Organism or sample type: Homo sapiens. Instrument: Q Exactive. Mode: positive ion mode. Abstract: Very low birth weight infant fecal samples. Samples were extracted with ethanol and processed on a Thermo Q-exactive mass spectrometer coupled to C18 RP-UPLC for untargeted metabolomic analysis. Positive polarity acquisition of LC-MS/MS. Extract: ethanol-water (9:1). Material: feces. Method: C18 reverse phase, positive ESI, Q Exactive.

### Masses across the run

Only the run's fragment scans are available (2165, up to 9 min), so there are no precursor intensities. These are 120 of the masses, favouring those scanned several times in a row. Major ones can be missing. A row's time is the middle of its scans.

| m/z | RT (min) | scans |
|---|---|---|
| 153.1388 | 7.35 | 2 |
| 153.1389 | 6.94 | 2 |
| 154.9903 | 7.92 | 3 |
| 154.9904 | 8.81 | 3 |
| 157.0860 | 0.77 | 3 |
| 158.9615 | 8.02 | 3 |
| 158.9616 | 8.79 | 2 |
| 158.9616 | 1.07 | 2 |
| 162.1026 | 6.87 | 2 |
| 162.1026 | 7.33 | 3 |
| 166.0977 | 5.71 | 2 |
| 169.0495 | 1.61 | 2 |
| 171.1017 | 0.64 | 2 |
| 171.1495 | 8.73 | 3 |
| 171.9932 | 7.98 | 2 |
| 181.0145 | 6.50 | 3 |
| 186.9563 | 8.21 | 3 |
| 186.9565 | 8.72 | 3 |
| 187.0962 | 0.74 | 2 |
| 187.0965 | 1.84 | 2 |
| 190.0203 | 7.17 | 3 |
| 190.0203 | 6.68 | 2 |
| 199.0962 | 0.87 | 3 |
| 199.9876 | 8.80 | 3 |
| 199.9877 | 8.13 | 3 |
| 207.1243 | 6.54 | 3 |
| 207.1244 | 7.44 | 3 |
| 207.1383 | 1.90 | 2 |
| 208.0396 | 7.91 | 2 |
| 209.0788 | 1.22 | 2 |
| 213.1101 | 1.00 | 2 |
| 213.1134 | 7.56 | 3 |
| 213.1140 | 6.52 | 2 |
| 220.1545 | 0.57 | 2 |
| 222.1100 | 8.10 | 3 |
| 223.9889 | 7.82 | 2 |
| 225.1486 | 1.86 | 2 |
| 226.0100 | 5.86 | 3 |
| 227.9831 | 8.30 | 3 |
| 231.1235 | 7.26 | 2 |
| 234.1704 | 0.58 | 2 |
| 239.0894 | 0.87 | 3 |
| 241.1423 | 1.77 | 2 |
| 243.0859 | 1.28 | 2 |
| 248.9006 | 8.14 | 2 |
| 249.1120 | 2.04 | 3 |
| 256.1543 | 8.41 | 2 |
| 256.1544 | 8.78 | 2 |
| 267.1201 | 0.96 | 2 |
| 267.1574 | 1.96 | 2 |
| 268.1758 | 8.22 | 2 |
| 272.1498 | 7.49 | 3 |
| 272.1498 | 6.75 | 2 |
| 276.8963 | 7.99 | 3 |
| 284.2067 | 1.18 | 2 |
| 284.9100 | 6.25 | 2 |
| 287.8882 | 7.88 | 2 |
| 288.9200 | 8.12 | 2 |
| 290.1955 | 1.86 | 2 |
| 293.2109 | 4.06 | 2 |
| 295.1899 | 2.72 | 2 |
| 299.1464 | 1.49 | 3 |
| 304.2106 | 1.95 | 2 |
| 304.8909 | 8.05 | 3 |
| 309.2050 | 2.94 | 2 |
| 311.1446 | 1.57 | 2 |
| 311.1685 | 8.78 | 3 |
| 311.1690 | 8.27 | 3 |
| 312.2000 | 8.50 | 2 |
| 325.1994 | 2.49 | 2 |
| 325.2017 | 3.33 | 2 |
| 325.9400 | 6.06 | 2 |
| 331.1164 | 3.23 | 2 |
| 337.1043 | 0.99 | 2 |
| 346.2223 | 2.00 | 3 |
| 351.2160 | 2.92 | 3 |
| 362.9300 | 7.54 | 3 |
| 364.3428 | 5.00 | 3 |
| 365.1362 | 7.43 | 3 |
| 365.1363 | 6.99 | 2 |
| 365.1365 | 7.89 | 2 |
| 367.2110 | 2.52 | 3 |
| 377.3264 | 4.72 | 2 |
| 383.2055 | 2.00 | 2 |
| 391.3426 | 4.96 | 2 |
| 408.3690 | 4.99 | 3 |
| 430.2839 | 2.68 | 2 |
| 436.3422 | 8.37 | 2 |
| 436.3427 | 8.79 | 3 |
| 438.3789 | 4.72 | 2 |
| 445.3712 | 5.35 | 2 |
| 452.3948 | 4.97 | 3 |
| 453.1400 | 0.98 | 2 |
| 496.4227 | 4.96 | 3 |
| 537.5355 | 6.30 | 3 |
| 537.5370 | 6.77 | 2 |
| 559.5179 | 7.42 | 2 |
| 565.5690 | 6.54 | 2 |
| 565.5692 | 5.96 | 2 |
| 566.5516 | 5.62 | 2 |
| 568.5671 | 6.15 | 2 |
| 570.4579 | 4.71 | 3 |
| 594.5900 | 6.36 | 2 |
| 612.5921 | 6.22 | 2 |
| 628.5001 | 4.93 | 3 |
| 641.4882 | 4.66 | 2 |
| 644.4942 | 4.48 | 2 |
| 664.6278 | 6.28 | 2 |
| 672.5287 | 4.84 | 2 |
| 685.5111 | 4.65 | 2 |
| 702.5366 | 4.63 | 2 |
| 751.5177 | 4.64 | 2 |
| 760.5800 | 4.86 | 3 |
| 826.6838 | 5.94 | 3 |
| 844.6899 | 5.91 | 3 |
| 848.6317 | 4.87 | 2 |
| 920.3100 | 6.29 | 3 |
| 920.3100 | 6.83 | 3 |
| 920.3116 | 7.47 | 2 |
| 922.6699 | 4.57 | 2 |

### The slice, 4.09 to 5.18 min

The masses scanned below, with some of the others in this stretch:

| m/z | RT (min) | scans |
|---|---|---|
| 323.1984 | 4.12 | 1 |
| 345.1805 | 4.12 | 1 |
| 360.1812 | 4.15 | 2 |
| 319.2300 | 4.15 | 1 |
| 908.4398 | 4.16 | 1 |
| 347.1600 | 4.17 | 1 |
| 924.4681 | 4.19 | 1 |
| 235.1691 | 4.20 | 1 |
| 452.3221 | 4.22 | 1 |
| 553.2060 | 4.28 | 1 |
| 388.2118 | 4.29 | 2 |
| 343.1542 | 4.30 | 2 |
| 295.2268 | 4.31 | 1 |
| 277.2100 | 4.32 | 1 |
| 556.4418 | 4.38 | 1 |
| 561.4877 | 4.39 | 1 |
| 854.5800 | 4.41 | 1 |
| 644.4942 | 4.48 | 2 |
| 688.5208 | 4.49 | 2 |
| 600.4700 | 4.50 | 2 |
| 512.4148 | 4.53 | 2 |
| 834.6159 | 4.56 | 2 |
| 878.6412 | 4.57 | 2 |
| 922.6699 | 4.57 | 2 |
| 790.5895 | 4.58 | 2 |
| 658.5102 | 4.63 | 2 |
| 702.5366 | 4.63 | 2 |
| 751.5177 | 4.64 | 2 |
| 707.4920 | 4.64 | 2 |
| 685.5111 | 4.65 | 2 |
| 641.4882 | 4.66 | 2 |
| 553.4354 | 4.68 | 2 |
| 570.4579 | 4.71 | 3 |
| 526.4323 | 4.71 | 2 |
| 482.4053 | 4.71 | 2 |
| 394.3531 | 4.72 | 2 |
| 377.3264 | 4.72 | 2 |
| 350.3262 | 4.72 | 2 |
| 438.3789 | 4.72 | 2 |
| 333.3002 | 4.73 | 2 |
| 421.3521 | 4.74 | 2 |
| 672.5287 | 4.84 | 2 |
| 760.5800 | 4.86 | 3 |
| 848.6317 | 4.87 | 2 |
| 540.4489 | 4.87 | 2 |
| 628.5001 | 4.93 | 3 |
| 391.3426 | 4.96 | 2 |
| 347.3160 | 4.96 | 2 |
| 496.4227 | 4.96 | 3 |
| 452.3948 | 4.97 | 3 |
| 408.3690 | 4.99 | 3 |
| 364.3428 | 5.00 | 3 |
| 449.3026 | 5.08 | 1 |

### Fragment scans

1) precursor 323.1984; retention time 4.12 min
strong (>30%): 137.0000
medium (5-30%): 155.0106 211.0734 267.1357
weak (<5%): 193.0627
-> Likely butyl 3-dibutoxyphosphorylpropanoate, CCCCOC(=O)CCP(=O)(OCCCC)OCCCC (C15H31O5P, [M+H]+). (p = 0.73). Class: Organic phosphonic acids and derivatives.
Assigned peaks: 267.1357 C11H24O5P+ (loss of C4H8); 211.0734 C7H16O5P+; 193.0627 C7H14O4P+; 155.0106 C3H8O5P+; 137.0000 C3H6O4P+
Chance of each structure for C15H31O5P [M+H]+: butyl 3-dibutoxyphosphorylpropanoate, CCCCOC(=O)CCP(=O)(OCCCC)OCCCC, p=73%; something else, p=27%

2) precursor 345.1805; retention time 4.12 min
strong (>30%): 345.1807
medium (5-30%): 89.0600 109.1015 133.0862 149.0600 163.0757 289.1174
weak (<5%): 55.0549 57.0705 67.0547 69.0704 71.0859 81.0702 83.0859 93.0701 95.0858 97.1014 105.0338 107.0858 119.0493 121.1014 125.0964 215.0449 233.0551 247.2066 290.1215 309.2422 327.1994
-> Elutes with scan 1, and the two masses fit one molecule, C15H31O5P, as [M+H]+ there and [M+Na]+ here. Without that clue: Formula candidates: C19H25N2O4+ 0.56. Top candidate: [M+H]+ of C19H24N2O4. Under C19H25N2O4+: assigned product ions: 289.1174 C15H17N2O4+, 233.0551 C11H9N2O4+, 215.0449 C11H7N2O3+, 163.0757 C10H11O2+, 149.0600 C9H9O2+, 125.0964 C8H13O+, 121.1014 C9H13+, 119.0493 C8H7O+, 109.1015 C8H13+, 107.0858 C8H11+, 105.0338 C7H5O+, 97.1014 C7H13+, 95.0858 C7H11+, 93.0701 C7H9+, 83.0859 C6H11+, 81.0702 C6H9+, 71.0859 C5H11+, 69.0704 C5H9+, 67.0547 C5H7+, 57.0705 C4H9+, 55.0549 C4H7+. Precursor loses C4H8 to 289.1174.

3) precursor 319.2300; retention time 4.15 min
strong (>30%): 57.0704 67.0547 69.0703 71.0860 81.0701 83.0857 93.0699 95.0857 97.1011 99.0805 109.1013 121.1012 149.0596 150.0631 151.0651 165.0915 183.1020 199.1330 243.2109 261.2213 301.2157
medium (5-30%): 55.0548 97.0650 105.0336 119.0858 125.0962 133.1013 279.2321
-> Small ions: 119.0858 C9H11+, 109.1013 C8H13+, 97.1011 C7H13+, 95.0857 C7H11+, 93.0699 C7H9+, 83.0857 C6H11+, 81.0701 C6H9+, 71.0860 C5H11+, 69.0703 C5H9+, 67.0547 C5H7+, 57.0704 C4H9+, 55.0548 C4H7+.

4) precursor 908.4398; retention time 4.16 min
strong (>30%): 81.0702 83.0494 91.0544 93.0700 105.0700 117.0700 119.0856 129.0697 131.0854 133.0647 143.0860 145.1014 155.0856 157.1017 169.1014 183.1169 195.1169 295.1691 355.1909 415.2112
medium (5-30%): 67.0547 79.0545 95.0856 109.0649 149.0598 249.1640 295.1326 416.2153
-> Small ions: 169.1014 C13H13+, 157.1017 C12H13+, 155.0856 C12H11+, 145.1014 C11H13+, 143.0860 C11H11+, 131.0854 C10H11+, 129.0697 C10H9+, 119.0856 C9H11+, 117.0700 C9H9+, 105.0700 C8H9+, 95.0856 C7H11+, 93.0700 C7H9+, 91.0544 C7H7+, 81.0702 C6H9+, 79.0545 C6H7+, 67.0547 C5H7+. Possible markers: 91.0544 (benzyl or tropylium).

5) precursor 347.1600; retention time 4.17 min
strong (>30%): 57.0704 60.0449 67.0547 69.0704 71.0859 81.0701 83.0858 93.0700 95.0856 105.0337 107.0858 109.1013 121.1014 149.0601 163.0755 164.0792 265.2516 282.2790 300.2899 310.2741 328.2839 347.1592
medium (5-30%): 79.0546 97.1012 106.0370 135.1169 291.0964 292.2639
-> Likely formula C14H29O6P ([M+Na]+, ion C14H29NaO6P+). This scan alone may not settle the call. (p = 0.89).
Assigned peaks: 347.1592 precursor; 291.0964 C10H21NaO6P+ (loss of C4H8); 163.0755 C10H11O2+; 149.0601 C9H9O2+; 135.1169 C10H15+; 121.1014 C9H13+; 109.1013 C8H13+; 107.0858 C8H11+; 105.0337 C7H5O+; 97.1012 C7H13+; 95.0856 C7H11+; 93.0700 C7H9+; 83.0858 C6H11+; 81.0701 C6H9+; 79.0546 C6H7+; 71.0859 C5H11+; 69.0704 C5H9+; 67.0547 C5H7+; 57.0704 C4H9+
Chance of each structure for C14H29O6P [M+Na]+: CCCCOC(=O)COP(=O)(OCCCC)OCCCC (in silico), p=14%; something else, p=86%

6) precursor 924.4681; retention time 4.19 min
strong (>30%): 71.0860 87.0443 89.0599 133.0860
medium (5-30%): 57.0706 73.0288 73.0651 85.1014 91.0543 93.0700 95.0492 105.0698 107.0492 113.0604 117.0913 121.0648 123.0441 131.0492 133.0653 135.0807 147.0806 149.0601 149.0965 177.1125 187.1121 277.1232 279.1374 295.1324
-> Small ions: 113.0604 C6H9O2+, 105.0698 C8H9+, 93.0700 C7H9+, 91.0543 C7H7+, 89.0599 C4H9O2+, 87.0443 C4H7O2+, 85.1014 C6H13+, 73.0288 C3H5O2+, 71.0860 C5H11+, 57.0706 C4H9+. Possible markers: 89.0599 (polyethylene glycol unit).

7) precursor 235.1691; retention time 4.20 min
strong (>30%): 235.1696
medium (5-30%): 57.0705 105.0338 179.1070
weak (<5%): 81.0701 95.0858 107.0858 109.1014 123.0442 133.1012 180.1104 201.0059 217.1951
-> Likely 3,5-Ditert-butyl-4-hydroxybenzaldehyde, CC(C)(C)c1cc(C=O)cc(C(C)(C)C)c1O (C15H22O2, [M+H]+). (p = 0.84).
Assigned peaks: 235.1696 precursor; 179.1070 C11H15O2+ (piece *c1cc(C=O)cc(C(C)(C)C)c1O); 133.1012 C10H13+; 123.0442 C7H7O2+; 109.1014 C8H13+; 107.0858 C8H11+; 105.0338 C7H5O+ benzoyl; 95.0858 C7H11+; 81.0701 C6H9+; 57.0705 C4H9+ (piece *C(C)(C)C)
Chance of each structure for C15H22O2 [M+H]+: 3,5-Ditert-butyl-4-hydroxybenzaldehyde, CC(C)(C)c1cc(C=O)cc(C(C)(C)C)c1O, p=84%; 3,5-Di-tert-butylsalicylaldehyde, CC(C)(C)c1cc(C=O)c(O)c(C(C)(C)C)c1, p=6%; something else, p=10%

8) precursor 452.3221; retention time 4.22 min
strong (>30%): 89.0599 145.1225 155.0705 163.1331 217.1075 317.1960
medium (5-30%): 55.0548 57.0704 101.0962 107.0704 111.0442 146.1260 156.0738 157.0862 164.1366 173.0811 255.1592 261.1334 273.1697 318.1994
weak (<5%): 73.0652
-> Likely Bis[2-(2-butoxyethoxy)ethyl] hexandioate, CCCCOCCOCCOC(=O)CCCCC(=O)OCCOCCOCCCC (C22H42O8, [M+NH4]+). (p = 0.71).
Assigned peaks: 217.1075 C10H17O5+; 173.0811 C8H13O4+; 163.1331 C8H19O3+ (piece *OCCOCCOCCCC); 157.0862 C8H13O3+; 155.0705 C8H11O3+; 145.1225 C8H17O2+ (piece *CCOCCOCCCC); 111.0442 C6H7O2+; 107.0704 C4H11O3+; 101.0962 C6H13O+ (piece *CCOCCCC); 89.0599 C4H9O2+; 73.0652 C4H9O+ (piece *OCCCC); 57.0704 C4H9+ (piece *CCCC); 55.0548 C4H7+
Chance of each structure for C22H42O8 [M+NH4]+: Bis[2-(2-butoxyethoxy)ethyl] hexandioate, CCCCOCCOCCOC(=O)CCCCC(=O)OCCOCCOCCCC, p=71%; bis[2-(2-butoxyethoxy)ethyl] 2-propylpropanedioate, CCCCOCCOCCOC(=O)C(CCC)C(=O)OCCOCCOCCCC, p=3%; something else, p=26%

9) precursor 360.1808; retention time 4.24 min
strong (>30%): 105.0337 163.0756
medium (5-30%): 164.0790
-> [M+NH4]+ of C20H22O5; best candidate, uncertain: Di(propylene glycol) dibenzoate, CC(COCC(C)OC(=O)c1ccccc1)OC(=O)c1ccccc1. (p = 0.63). Class: Benzene and substituted derivatives.
Assigned peaks: 163.0756 C10H11O2+; 105.0337 C7H5O+
Chance of each structure for C20H22O5 [M+NH4]+: Di(propylene glycol) dibenzoate, CC(COCC(C)OC(=O)c1ccccc1)OC(=O)c1ccccc1, p=63%; 2-(2-benzoyloxypropoxy)propyl benzoate, CC(COC(=O)c1ccccc1)OCC(C)OC(=O)c1ccccc1, p=14%; 2-(1-benzoyloxypropan-2-yloxy)propyl benzoate, CC(COC(=O)c1ccccc1)OC(C)COC(=O)c1ccccc1, p=6%; 3-(3-benzoyloxypropoxy)propyl benzoate, O=C(OCCCOCCCOC(=O)c1ccccc1)c1ccccc1, p=4%; something else, p=13%

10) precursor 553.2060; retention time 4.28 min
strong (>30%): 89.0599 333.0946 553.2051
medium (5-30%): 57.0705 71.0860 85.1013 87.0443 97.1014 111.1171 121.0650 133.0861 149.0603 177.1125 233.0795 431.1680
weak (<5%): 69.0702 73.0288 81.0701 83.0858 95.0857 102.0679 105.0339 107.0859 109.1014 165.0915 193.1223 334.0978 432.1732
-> Tentative composition C28H34NaO10+. This scan alone may not settle the call. (p = 0.57).
Assigned peaks: 553.2051 precursor; 333.0946 C15H18NaO7+; 193.1223 C12H17O2+; 177.1125 C8H17O4+; 165.0915 C10H13O2+; 149.0603 C9H9O2+; 133.0861 C6H13O3+; 121.0650 C8H9O+; 111.1171 C8H15+; 109.1014 C8H13+; 107.0859 C8H11+; 105.0339 C7H5O+; 97.1014 C7H13+; 95.0857 C7H11+; 89.0599 C4H9O2+; 87.0443 C4H7O2+; 85.1013 C6H13+; 83.0858 C6H11+; 81.0701 C6H9+; 73.0288 C3H5O2+; 71.0860 C5H11+; 69.0702 C5H9+; 57.0705 C4H9+

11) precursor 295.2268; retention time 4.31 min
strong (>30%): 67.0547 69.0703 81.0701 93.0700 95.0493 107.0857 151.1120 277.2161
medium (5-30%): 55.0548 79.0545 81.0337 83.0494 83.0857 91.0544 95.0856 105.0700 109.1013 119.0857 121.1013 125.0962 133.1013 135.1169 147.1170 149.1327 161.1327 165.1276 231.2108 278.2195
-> Tentatively the lipid FA 18:3;O (C18H30O3, [M+H]+). (p = 0.56).
Assigned peaks: 277.2161 C18H29O2+ (loss of H2O); 231.2108 C17H27+ (loss of CH2O2 + H2O); 165.1276 C11H17O+; 161.1327 C12H17+; 151.1120 C10H15O+; 149.1327 C11H17+; 147.1170 C11H15+; 135.1169 C10H15+; 133.1013 C10H13+; 125.0962 C8H13O+; 121.1013 C9H13+; 119.0857 C9H11+; 109.1013 C8H13+; 107.0857 C8H11+; 105.0700 C8H9+; 95.0856 C7H11+; 95.0493 C6H7O+; 93.0700 C7H9+; 91.0544 C7H7+; 83.0857 C6H11+; 83.0494 C5H7O+; 81.0701 C6H9+; 81.0337 C5H5O+; 79.0545 C6H7+; 69.0703 C5H9+; 67.0547 C5H7+; 55.0548 C4H7+

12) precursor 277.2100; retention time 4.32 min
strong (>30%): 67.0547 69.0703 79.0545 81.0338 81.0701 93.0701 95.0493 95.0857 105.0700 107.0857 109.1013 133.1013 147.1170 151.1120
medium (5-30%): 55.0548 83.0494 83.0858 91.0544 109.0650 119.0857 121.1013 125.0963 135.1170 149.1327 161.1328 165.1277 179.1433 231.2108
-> Small ions: 69.0703 C5H9+, 67.0547 C5H7+, 55.0548 C4H7+.

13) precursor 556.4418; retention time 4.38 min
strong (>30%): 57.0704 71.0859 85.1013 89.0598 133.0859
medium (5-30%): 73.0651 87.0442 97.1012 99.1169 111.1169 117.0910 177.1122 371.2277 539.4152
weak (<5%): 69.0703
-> Likely Octaethylene glycol monododecyl ether, CCCCCCCCCCCCOCCOCCOCCOCCOCCOCCOCCOCCO or a close isomer (C28H58O9, [M+NH4]+). (p = 0.74). Class: Organooxygen compounds.
Assigned peaks: 539.4152 C28H59O9+ (loss of NH3); 371.2277 C16H35O9+; 177.1122 C8H17O4+; 133.0859 C6H13O3+; 117.0910 C6H13O2+; 111.1169 C8H15+; 99.1169 C7H15+; 97.1012 C7H13+; 89.0598 C4H9O2+; 87.0442 C4H7O2+; 85.1013 C6H13+; 73.0651 C4H9O+; 71.0859 C5H11+; 69.0703 C5H9+; 57.0704 C4H9+

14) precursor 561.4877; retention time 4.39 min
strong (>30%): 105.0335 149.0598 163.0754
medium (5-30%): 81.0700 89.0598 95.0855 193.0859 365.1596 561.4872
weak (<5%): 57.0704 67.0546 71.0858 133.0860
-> Tentative composition C36H65O4+. (p = 0.56).
Assigned peaks: 561.4872 precursor; 193.0859 C11H13O3+; 163.0754 C10H11O2+; 149.0598 C9H9O2+; 105.0335 C7H5O+; 95.0855 C7H11+; 81.0700 C6H9+; 71.0858 C5H11+; 67.0546 C5H7+; 57.0704 C4H9+

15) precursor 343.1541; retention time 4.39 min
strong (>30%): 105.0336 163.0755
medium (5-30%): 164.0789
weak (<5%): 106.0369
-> [M+H]+ of C20H22O5; best candidate, uncertain: Di(propylene glycol) dibenzoate, CC(COCC(C)OC(=O)c1ccccc1)OC(=O)c1ccccc1. (p = 0.61). Class: Benzene and substituted derivatives.
Assigned peaks: 163.0755 C10H11O2+; 105.0336 C7H5O+
Chance of each structure for C20H22O5 [M+H]+: Di(propylene glycol) dibenzoate, CC(COCC(C)OC(=O)c1ccccc1)OC(=O)c1ccccc1, p=61%; 2-(2-benzoyloxypropoxy)propyl benzoate, CC(COC(=O)c1ccccc1)OCC(C)OC(=O)c1ccccc1, p=11%; 3-(3-benzoyloxypropoxy)propyl benzoate, O=C(OCCCOCCCOC(=O)c1ccccc1)c1ccccc1, p=10%; 2-(1-benzoyloxypropan-2-yloxy)propyl benzoate, CC(COC(=O)c1ccccc1)OC(C)COC(=O)c1ccccc1, p=9%; something else, p=9%

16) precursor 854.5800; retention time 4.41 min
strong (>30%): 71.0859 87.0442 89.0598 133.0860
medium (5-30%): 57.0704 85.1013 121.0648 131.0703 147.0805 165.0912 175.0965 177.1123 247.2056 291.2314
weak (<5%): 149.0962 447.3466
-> [M+NH4]+ of C43H80O15; a weak lead is CCCCCCCCCc1ccc(OCCOCCOCCOCCOCCOCCOCCOCCOCCOCCOCCOCCOCCOCCO)cc1 or something close to it. (p = 0.52). Class: Phenol ethers.
Assigned peaks: 447.3466 C28H47O4+; 291.2314 C19H31O2+; 247.2056 C17H27O+; 177.1123 C8H17O4+; 175.0965 C8H15O4+; 165.0912 C10H13O2+; 149.0962 C10H13O+; 147.0805 C10H11O+; 133.0860 C6H13O3+; 131.0703 C6H11O3+; 121.0648 C8H9O+; 89.0598 C4H9O2+; 87.0442 C4H7O2+; 85.1013 C6H13+; 71.0859 C5H11+; 57.0704 C4H9+
Chance of each structure for C43H80O15 [M+NH4]+: CCCCCCCCCc1ccc(OCCOCCOCCOCCOCCOCCOCCOCCOCCOCCOCCOCCOCCOCCO)cc1, p=33%; CCC(C)CCC(CC)c1ccc(OCCOCCOCCOCCOCCOCCOCCOCCOCCOCCOCCOCCOCCOCCO)cc1, p=6%; CCCCCCC(C)(C)c1ccc(OCCOCCOCCOCCOCCOCCOCCOCCOCCOCCOCCOCCOCCOCCO)cc1, p=4%; something else, p=57%

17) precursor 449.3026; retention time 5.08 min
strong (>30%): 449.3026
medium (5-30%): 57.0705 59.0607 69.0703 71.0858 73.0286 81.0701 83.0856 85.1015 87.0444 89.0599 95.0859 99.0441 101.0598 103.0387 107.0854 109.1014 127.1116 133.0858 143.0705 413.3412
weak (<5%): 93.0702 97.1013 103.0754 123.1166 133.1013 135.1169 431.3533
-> Likely formula C28H42O3 ([M+Na]+, ion C28H42NaO3+). This ion alone may not settle the call. (p = 0.92).
Assigned peaks: 449.3026 precursor; 143.0705 C7H11O3+; 135.1169 C10H15+; 133.1013 C10H13+; 127.1116 C8H15O+; 123.1166 C9H15+; 109.1014 C8H13+; 107.0854 C8H11+; 103.0754 C5H11O2+; 103.0387 C4H7O3+; 101.0598 C5H9O2+; 99.0441 C5H7O2+; 97.1013 C7H13+; 95.0859 C7H11+; 93.0702 C7H9+; 87.0444 C4H7O2+; 85.1015 C6H13+; 83.0856 C6H11+; 81.0701 C6H9+; 73.0286 C3H5O2+; 71.0858 C5H11+; 69.0703 C5H9+; 57.0705 C4H9+

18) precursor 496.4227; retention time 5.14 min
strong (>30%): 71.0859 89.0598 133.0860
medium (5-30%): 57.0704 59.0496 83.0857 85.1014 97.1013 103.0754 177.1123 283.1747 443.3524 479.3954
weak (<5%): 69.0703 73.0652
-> [M+NH4]+ of C26H54O7; a weak lead is 3,6,9,12,15,18-Hexaoxadotriacontan-1-ol, CCCCCCCCCCCCCCOCCOCCOCCOCCOCCOCCO or something close to it. (p = 0.57). Class: Organooxygen compounds.
Assigned peaks: 479.3954 C26H55O7+ (loss of NH3); 283.1747 C12H27O7+; 103.0754 C5H11O2+; 97.1013 C7H13+; 85.1014 C6H13+; 83.0857 C6H11+; 73.0652 C4H9O+; 71.0859 C5H11+; 69.0703 C5H9+; 59.0496 C3H7O+; 57.0704 C4H9+

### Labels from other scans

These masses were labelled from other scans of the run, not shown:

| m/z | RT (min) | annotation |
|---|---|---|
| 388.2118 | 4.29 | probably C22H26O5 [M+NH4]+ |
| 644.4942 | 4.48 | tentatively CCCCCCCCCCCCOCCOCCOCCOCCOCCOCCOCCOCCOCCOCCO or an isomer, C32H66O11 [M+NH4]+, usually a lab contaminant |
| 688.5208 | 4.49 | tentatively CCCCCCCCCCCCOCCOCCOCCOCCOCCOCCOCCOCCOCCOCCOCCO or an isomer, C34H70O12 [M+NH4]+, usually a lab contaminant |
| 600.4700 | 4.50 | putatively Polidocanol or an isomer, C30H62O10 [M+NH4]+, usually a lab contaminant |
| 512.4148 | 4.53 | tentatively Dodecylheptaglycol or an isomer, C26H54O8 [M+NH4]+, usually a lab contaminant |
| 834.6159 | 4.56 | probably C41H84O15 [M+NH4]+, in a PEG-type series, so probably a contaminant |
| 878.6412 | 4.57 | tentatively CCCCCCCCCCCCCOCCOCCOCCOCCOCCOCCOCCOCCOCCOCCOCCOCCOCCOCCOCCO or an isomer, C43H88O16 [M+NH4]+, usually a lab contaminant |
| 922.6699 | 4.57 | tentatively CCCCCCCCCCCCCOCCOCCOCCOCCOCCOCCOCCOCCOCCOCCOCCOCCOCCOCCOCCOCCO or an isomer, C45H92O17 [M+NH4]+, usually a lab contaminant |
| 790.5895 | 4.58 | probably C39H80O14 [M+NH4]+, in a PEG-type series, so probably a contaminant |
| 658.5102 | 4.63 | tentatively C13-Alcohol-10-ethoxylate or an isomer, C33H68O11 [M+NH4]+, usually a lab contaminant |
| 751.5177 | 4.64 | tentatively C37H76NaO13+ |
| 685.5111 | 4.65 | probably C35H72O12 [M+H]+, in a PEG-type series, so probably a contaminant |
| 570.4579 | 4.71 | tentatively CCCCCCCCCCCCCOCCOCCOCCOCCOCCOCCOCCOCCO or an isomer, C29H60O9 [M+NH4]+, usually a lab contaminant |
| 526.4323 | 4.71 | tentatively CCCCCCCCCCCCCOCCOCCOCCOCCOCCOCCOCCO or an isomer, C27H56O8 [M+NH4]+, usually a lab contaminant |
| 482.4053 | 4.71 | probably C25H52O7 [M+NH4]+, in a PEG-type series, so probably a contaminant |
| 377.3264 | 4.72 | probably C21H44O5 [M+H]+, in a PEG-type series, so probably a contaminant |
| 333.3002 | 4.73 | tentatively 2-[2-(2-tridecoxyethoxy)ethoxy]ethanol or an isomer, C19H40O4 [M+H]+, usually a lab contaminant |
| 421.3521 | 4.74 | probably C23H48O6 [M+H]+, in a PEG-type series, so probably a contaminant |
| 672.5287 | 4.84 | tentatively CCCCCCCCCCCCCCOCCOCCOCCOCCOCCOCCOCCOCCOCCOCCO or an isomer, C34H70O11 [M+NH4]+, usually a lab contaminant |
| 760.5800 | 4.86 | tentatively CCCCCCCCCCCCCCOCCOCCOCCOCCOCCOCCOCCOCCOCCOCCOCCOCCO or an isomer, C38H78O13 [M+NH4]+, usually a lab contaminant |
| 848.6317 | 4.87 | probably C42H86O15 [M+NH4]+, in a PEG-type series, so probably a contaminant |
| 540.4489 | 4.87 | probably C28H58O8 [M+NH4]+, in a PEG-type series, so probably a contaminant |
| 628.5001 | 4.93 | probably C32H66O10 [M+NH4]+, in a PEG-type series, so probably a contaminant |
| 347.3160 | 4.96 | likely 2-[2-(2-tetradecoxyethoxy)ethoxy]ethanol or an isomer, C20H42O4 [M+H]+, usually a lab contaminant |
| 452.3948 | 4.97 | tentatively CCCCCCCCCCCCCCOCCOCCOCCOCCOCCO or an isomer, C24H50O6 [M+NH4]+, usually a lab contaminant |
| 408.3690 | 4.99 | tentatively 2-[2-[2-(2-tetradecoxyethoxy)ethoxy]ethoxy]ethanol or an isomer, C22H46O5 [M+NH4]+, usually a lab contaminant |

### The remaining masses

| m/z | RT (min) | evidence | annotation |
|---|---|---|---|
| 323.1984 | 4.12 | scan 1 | likely butyl 3-dibutoxyphosphorylpropanoate, C15H31O5P [M+H]+, usually a lab contaminant |
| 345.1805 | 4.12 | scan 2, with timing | probably [M+Na]+ of the molecule that gives 323.1984 (likely butyl 3-dibutoxyphosphorylpropanoate), usually a lab contaminant |
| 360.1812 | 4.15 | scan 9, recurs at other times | tentatively Di(propylene glycol) dibenzoate, C20H22O5 [M+NH4]+, usually a lab contaminant (perhaps background, or a peak's tail) |
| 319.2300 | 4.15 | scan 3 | not assigned |
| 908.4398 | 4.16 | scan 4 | not assigned |
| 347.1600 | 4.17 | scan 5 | probably C14H29O6P [M+Na]+ |
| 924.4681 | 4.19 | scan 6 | not assigned |
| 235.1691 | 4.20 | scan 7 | likely 3,5-Ditert-butyl-4-hydroxybenzaldehyde, C15H22O2 [M+H]+, usually a lab contaminant |
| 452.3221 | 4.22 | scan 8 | likely Bis[2-(2-butoxyethoxy)ethyl] hexandioate, C22H42O8 [M+NH4]+, usually a lab contaminant |
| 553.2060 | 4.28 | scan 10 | tentatively C28H34NaO10+ |
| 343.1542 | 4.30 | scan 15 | tentatively Di(propylene glycol) dibenzoate, C20H22O5 [M+H]+, usually a lab contaminant |
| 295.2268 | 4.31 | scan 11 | tentatively FA 18:3;O, C18H30O3 [M+H]+ |
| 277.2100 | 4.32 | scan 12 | not assigned |
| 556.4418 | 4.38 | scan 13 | likely Octaethylene glycol monododecyl ether or an isomer, C28H58O9 [M+NH4]+, usually a lab contaminant |
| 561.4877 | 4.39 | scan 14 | tentatively C36H65O4+ |
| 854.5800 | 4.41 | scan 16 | tentatively CCCCCCCCCc1ccc(OCCOCCOCCOCCOCCOCCOCCOCCOCCOCCOCCOCCOCCOCCO)cc1 or an isomer, C43H80O15 [M+NH4]+, usually a lab contaminant |
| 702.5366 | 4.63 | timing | probably [M+NH4]+ of the molecule that gives 685.5111 (C35H72O12), in a PEG-type series, so probably a contaminant |
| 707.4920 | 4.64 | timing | probably [M+Na]+ of the molecule that gives 685.5111 (C35H72O12), in a PEG-type series, so probably a contaminant |
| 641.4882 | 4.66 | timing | probably [M+H]+ of the molecule that gives 658.5102 (tentatively C13-Alcohol-10-ethoxylate or an isomer), usually a lab contaminant |
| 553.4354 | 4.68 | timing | probably [M+H]+ of the molecule that gives 570.4579 (tentatively CCCCCCCCCCCCCOCCOCCOCCOCCOCCOCCOCCOCCO or an isomer), usually a lab contaminant |
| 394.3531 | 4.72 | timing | probably [M+NH4]+ of the molecule that gives 377.3264 (C21H44O5), in a PEG-type series, so probably a contaminant |
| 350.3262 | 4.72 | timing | probably [M+NH4]+ of the molecule that gives 333.3002 (tentatively 2-[2-(2-tridecoxyethoxy)ethoxy]ethanol or an isomer), usually a lab contaminant |
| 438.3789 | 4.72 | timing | probably [M+NH4]+ of the molecule that gives 421.3521 (C23H48O6), in a PEG-type series, so probably a contaminant |
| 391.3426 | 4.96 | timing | probably [M+H]+ of the molecule that gives 408.3690 (C22H46O5), usually a lab contaminant |
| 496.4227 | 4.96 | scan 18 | tentatively 3,6,9,12,15,18-Hexaoxadotriacontan-1-ol or an isomer, C26H54O7 [M+NH4]+, usually a lab contaminant |
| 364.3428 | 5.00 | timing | probably [M+NH4]+ of the molecule that gives 347.3160 (likely 2-[2-(2-tetradecoxyethoxy)ethoxy]ethanol or an isomer), usually a lab contaminant |
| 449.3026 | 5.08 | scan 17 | probably C28H42O3 [M+Na]+ |

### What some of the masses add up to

- At 4.12 min, 2 masses probably come from one molecule, likely butyl 3-dibutoxyphosphorylpropanoate (C15H31O5P), usually a lab contaminant: 323.1984 [M+H]+ and 345.1805 [M+Na]+.
- At 4.63 min, 2 masses probably come from one molecule, tentatively C13-Alcohol-10-ethoxylate or an isomer (C33H68O11), usually a lab contaminant: 658.5102 [M+NH4]+ and 641.4882 [M+H]+.
- At 4.65 min, 3 masses probably come from one molecule, C35H72O12, in a PEG-type series, so probably a contaminant: 685.5111 [M+H]+, 707.4920 [M+Na]+ and 702.5366 [M+NH4]+.
- At 4.71 min, 2 masses probably come from one molecule, tentatively CCCCCCCCCCCCCOCCOCCOCCOCCOCCOCCOCCOCCO or an isomer (C29H60O9), usually a lab contaminant: 570.4579 [M+NH4]+ and 553.4354 [M+H]+.
- At 4.72 min, 2 masses probably come from one molecule, C21H44O5, in a PEG-type series, so probably a contaminant: 377.3264 [M+H]+ and 394.3531 [M+NH4]+.
- At 4.73 min, 2 masses probably come from one molecule, tentatively 2-[2-(2-tridecoxyethoxy)ethoxy]ethanol or an isomer (C19H40O4), usually a lab contaminant: 333.3002 [M+H]+ and 350.3262 [M+NH4]+.
- At 4.74 min, 2 masses probably come from one molecule, C23H48O6, in a PEG-type series, so probably a contaminant: 421.3521 [M+H]+ and 438.3789 [M+NH4]+.
- At 4.96 min, 2 masses probably come from one molecule, likely 2-[2-(2-tetradecoxyethoxy)ethoxy]ethanol or an isomer (C20H42O4), usually a lab contaminant: 347.3160 [M+H]+ and 364.3428 [M+NH4]+.
- At 4.99 min, 2 masses probably come from one molecule, tentatively 2-[2-[2-(2-tetradecoxyethoxy)ethoxy]ethoxy]ethanol or an isomer (C22H46O5), usually a lab contaminant: 408.3690 [M+NH4]+ and 391.3426 [M+H]+.